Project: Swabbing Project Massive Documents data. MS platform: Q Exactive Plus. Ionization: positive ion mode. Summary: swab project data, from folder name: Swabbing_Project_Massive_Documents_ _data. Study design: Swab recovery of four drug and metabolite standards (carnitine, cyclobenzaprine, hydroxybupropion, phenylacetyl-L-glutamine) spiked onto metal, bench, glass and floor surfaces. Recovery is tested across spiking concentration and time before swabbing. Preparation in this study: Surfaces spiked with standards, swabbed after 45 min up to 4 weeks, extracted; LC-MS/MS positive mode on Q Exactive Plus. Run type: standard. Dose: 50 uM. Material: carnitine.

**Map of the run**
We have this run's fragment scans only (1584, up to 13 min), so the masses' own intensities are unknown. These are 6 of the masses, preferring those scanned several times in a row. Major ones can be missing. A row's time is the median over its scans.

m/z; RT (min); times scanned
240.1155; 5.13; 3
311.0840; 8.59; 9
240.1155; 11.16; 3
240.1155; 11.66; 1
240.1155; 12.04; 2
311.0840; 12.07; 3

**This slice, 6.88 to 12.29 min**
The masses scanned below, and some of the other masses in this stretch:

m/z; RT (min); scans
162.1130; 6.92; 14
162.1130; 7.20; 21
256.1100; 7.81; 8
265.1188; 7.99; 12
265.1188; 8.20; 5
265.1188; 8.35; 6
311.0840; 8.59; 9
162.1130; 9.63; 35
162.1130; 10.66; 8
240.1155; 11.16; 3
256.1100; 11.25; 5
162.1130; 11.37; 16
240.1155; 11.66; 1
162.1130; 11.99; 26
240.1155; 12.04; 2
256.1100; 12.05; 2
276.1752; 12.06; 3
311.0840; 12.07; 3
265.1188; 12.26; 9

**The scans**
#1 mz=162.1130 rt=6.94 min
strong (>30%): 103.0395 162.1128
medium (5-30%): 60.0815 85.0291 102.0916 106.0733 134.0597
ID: Assigned product ions: 103.0395 C4H7O3+, 102.0916 C5H12NO+, 85.0291 C4H5O2+, 60.0815 C3H10N+. Composition C7H16NO3+; not identified further. Estimated probability 1.00.

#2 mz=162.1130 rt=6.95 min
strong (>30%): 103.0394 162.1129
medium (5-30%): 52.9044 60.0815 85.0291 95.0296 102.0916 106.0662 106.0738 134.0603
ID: Peaks explained: 103.0394 C4H7O3+, 102.0916 C5H12NO+, 85.0291 C4H5O2+, 60.0815 C3H10N+. Composition C7H16NO3+; not identified further. Estimated probability 1.00.

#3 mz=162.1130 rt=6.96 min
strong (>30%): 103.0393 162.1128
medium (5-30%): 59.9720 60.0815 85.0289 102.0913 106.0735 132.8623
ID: Fragment formulas: 103.0393 C4H7O3+, 85.0289 C4H5O2+, 60.0815 C3H10N+. Composition C7H16NO3+; not identified further. Estimated probability 1.00.

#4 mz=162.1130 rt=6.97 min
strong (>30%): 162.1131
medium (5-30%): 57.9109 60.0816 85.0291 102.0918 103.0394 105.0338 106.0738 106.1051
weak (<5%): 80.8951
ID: Composition C7H16NO3+; not identified further. Estimated probability 1.00.

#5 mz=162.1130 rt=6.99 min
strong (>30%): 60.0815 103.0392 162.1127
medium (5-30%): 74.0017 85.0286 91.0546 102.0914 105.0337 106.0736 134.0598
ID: Peaks explained: 103.0392 C4H7O3+, 102.0914 C5H12NO+, 85.0286 C4H5O2+, 60.0815 C3H10N+. Composition C7H16NO3+; not identified further. Estimated probability 1.00.

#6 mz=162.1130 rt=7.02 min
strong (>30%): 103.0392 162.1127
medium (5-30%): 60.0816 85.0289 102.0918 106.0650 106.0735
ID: Fragment formulas: 103.0392 C4H7O3+, 85.0289 C4H5O2+, 60.0816 C3H10N+. Composition C7H16NO3+; not identified further. Estimated probability 1.00.

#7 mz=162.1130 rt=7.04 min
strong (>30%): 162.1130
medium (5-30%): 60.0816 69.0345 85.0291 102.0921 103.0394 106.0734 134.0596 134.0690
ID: Peaks explained: 103.0394 C4H7O3+, 60.0816 C3H10N+. Composition C7H16NO3+; not identified further. Estimated probability 1.00.

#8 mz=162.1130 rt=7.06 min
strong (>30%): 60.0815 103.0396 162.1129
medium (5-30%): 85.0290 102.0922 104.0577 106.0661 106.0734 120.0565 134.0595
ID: Fragments: 103.0396 C4H7O3+, 85.0290 C4H5O2+, 60.0815 C3H10N+. Composition C7H16NO3+; not identified further. Estimated probability 1.00.

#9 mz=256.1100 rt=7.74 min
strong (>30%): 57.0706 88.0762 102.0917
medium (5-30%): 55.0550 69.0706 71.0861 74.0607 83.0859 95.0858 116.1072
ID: Tentative composition C13H19ClNO2+. This scan alone may not settle the call. Estimated probability 0.66.

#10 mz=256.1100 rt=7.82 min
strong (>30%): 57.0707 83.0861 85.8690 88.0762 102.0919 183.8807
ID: Tentative composition C13H19ClNO2+. This scan alone may not settle the call. Estimated probability 0.67.

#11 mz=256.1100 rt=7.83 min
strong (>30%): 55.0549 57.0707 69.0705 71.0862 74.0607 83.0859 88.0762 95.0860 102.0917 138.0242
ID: Tentative composition C13H19ClNO2+. This scan alone may not settle the call. Estimated probability 0.74.

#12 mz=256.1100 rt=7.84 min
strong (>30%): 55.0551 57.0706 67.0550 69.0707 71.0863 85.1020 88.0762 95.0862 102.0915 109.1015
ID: Tentative composition C13H19ClNO2+. This scan alone may not settle the call. Estimated probability 0.75.

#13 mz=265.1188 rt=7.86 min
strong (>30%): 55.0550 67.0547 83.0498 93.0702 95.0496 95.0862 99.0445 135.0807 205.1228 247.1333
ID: Composition C13H17N2O4+; not identified further. This scan alone may not settle the call. Estimated probability 0.93.

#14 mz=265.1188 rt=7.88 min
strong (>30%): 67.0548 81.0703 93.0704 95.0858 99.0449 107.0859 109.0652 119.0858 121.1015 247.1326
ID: Composition C13H17N2O4+; not identified further. This scan alone may not settle the call. Estimated probability 0.93.

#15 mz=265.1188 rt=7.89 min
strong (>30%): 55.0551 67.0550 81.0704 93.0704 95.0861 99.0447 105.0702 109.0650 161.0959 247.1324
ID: Composition C13H17N2O4+; not identified further. This scan alone may not settle the call. Estimated probability 0.93.

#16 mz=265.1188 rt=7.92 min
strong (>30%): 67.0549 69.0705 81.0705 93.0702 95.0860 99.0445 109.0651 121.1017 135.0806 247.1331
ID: Tentative composition C13H17N2O4+. This spectrum alone may not be enough to confirm it. Estimated probability 0.67.

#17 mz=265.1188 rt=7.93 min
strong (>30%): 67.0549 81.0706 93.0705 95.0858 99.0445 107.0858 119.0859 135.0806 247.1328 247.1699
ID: Composition C13H17N2O4+; not identified further. This scan alone may not settle the call. Estimated probability 0.93.

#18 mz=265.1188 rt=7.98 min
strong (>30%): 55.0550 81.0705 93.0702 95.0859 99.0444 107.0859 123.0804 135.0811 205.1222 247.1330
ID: Composition C13H17N2O4+; not identified further. This scan alone may not settle the call. Estimated probability 0.93.

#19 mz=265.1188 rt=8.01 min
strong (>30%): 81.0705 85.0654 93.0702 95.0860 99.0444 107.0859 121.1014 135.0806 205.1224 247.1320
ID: Composition C13H17N2O4+; not identified further. This scan alone may not settle the call. Estimated probability 0.93.

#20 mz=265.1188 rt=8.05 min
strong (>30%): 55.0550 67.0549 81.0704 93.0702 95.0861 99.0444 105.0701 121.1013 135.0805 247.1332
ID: Composition C13H17N2O4+; not identified further. This scan alone may not settle the call. Estimated probability 0.93.

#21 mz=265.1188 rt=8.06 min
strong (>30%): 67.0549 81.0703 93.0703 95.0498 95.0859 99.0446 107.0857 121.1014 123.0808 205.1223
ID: Composition C13H17N2O4+; not identified further. This scan alone may not settle the call. Estimated probability 0.93.

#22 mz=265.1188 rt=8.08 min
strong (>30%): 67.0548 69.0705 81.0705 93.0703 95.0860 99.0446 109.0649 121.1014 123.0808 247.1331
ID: Composition C13H17N2O4+; not identified further. This scan alone may not settle the call. Estimated probability 0.93.

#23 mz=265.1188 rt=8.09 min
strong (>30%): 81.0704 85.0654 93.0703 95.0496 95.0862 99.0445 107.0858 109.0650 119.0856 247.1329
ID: Composition C13H17N2O4+; not identified further. This scan alone may not settle the call. Estimated probability 0.93.

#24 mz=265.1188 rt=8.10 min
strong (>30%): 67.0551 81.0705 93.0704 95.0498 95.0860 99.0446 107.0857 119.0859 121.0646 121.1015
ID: Composition C13H17N2O4+; not identified further. This scan alone may not settle the call. Estimated probability 0.93.

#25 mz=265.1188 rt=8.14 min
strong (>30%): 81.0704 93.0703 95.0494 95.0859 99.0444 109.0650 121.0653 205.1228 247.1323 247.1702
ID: Composition C13H17N2O4+; not identified further. This scan alone may not settle the call. Estimated probability 0.93.

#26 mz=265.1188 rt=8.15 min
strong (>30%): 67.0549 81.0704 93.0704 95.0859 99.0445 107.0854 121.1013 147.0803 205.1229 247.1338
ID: Composition C13H17N2O4+; not identified further. This scan alone may not settle the call. Estimated probability 0.93.

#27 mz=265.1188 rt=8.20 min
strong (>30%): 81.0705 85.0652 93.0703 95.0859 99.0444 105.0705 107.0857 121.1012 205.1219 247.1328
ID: Composition C13H17N2O4+; not identified further. This scan alone may not settle the call. Estimated probability 0.93.

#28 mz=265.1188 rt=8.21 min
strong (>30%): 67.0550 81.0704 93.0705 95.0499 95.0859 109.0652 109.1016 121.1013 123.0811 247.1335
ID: Composition C13H17N2O4+; not identified further. This scan alone may not settle the call. Estimated probability 0.93.

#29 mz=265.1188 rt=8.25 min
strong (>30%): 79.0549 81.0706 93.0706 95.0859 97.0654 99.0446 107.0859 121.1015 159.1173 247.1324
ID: Composition C13H17N2O4+; not identified further. This scan alone may not settle the call. Estimated probability 0.93.

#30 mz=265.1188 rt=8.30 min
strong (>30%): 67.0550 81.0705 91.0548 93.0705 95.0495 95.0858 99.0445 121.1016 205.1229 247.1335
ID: Composition C13H17N2O4+; not identified further. This scan alone may not settle the call. Estimated probability 0.93.

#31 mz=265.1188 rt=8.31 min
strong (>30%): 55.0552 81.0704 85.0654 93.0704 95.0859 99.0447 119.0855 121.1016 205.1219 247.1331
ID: Composition C13H17N2O4+; not identified further. This scan alone may not settle the call. Estimated probability 0.93.

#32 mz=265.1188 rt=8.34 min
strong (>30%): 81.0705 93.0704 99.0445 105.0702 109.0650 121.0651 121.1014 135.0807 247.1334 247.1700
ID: Composition C13H17N2O4+; not identified further. This scan alone may not settle the call. Estimated probability 0.93.

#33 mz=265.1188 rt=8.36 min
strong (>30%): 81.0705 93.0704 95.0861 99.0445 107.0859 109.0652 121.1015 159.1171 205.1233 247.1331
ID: Composition C13H17N2O4+; not identified further. This scan alone may not settle the call. Estimated probability 0.93.

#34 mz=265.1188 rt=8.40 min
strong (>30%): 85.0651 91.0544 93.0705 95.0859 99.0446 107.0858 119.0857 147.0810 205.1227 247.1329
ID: Composition C13H17N2O4+; not identified further. This scan alone may not settle the call. Estimated probability 0.93.

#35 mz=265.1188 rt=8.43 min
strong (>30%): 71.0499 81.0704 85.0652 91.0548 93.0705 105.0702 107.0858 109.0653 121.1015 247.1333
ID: Composition C13H17N2O4+; not identified further. This scan alone may not settle the call. Estimated probability 0.93.

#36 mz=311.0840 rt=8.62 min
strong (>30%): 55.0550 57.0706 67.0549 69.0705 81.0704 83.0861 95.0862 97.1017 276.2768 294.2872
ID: Tentative composition C12H15N4O4S+. This scan alone may not settle the call. Estimated probability 0.51.
Structure candidates for C12H14N4O4S [M+H]+, most likely first:
Sulfadimethoxine, COc1cc(NS(=O)(=O)c2ccc(N)cc2)nc(OC)n1 36%
sulphamoprine, COc1cc(OC)nc(NS(=O)(=O)c2ccc(N)cc2)n1 4%
other 60%

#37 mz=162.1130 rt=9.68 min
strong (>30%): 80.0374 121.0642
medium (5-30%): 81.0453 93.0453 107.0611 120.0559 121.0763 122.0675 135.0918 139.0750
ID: Composition C7H16NO3+; not identified further. This scan alone may not settle the call. Much of the strong signal is not assigned to this ion.

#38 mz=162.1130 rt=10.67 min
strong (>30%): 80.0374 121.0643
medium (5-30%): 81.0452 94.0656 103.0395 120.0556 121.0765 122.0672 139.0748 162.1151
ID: Tentative composition C7H16NO3+. This spectrum alone may not be enough to confirm it. Much of the strong signal is not assigned to this ion.

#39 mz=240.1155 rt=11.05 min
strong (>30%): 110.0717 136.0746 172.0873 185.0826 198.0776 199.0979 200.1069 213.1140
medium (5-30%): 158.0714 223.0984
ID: No confident formula. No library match.

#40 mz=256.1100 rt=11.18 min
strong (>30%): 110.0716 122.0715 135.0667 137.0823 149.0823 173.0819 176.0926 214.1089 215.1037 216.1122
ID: Reads as magnesium adduct ion (MgC18H16+). Estimated probability 0.51.

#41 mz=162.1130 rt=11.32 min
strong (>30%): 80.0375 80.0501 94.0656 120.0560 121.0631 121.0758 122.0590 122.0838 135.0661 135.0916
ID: Composition C7H16NO3+; not identified further. This scan alone may not settle the call. Much of the strong signal is not assigned to this ion.

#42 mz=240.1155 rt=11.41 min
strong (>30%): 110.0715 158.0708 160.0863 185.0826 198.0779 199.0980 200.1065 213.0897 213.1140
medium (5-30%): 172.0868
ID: No confident formula. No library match.

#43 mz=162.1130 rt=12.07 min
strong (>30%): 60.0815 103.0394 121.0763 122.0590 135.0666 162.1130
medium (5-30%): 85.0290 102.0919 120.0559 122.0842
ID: Mass differences fit C3H9N to 103.0394, C2H4O2 to 102.0919. Assigned product ions: 103.0394 C4H7O3+, 102.0919 C5H12NO+, 85.0290 C4H5O2+, 60.0815 C3H10N+. Tentative composition C7H16NO3+.

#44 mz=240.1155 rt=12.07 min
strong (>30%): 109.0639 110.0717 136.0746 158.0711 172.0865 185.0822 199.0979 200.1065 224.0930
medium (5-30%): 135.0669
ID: No confident formula. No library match.

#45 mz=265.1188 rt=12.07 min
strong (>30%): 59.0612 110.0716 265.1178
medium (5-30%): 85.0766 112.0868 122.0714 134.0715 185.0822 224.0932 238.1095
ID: Fragments with one fitting formula: 85.0766 C4H9N2+, 59.0612 C2H7N2+. No confident formula. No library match.

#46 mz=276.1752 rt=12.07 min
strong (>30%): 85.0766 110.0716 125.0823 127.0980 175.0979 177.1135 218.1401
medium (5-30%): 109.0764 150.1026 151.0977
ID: Fragments with one fitting formula: 85.0766 C4H9N2+. No confident formula. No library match.

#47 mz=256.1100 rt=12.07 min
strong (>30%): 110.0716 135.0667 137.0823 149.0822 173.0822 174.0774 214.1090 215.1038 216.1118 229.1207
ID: Reads as magnesium adduct ion (MgC18H16+). Estimated probability 0.51.

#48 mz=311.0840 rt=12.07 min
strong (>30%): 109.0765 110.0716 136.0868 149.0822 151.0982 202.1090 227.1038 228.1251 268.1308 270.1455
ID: Fragments with one fitting formula: 109.0765 C6H9N2+. No confident formula. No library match.

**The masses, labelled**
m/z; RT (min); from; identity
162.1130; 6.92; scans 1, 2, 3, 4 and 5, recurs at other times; C7H16NO3+ (perhaps background, or a peak's tail)
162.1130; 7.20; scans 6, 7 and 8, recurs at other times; C7H16NO3+ (perhaps background, or a peak's tail)
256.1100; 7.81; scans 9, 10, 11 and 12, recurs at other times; tentatively C13H19ClNO2+ (perhaps background, or a peak's tail)
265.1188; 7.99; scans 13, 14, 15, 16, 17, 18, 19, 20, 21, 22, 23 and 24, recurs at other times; probably C13H17N2O4+ (perhaps background, or a peak's tail)
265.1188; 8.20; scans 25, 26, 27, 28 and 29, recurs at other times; probably C13H17N2O4+ (perhaps background, or a peak's tail)
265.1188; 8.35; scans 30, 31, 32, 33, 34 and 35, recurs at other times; probably C13H17N2O4+ (perhaps background, or a peak's tail)
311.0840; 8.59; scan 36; tentatively C12H15N4O4S+
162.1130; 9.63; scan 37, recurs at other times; probably C7H16NO3+ (the spectrum may be mixed) (perhaps background, or a peak's tail)
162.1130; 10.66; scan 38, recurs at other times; tentatively C7H16NO3+ (the spectrum may be mixed) (perhaps background, or a peak's tail)
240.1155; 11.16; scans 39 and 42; unknown
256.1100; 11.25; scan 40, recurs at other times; probably a magnesium adduct ion (perhaps background, or a peak's tail)
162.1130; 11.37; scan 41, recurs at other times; probably C7H16NO3+ (the spectrum may be mixed) (perhaps background, or a peak's tail)
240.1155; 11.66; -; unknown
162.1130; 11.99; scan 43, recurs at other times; tentatively C7H16NO3+ (perhaps background, or a peak's tail)
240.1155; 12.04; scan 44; unknown
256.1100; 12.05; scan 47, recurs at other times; probably a magnesium adduct ion (perhaps background, or a peak's tail)
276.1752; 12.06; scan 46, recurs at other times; unknown (perhaps background, or a peak's tail)
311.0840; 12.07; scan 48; unknown
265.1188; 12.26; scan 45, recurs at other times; unknown (perhaps background, or a peak's tail)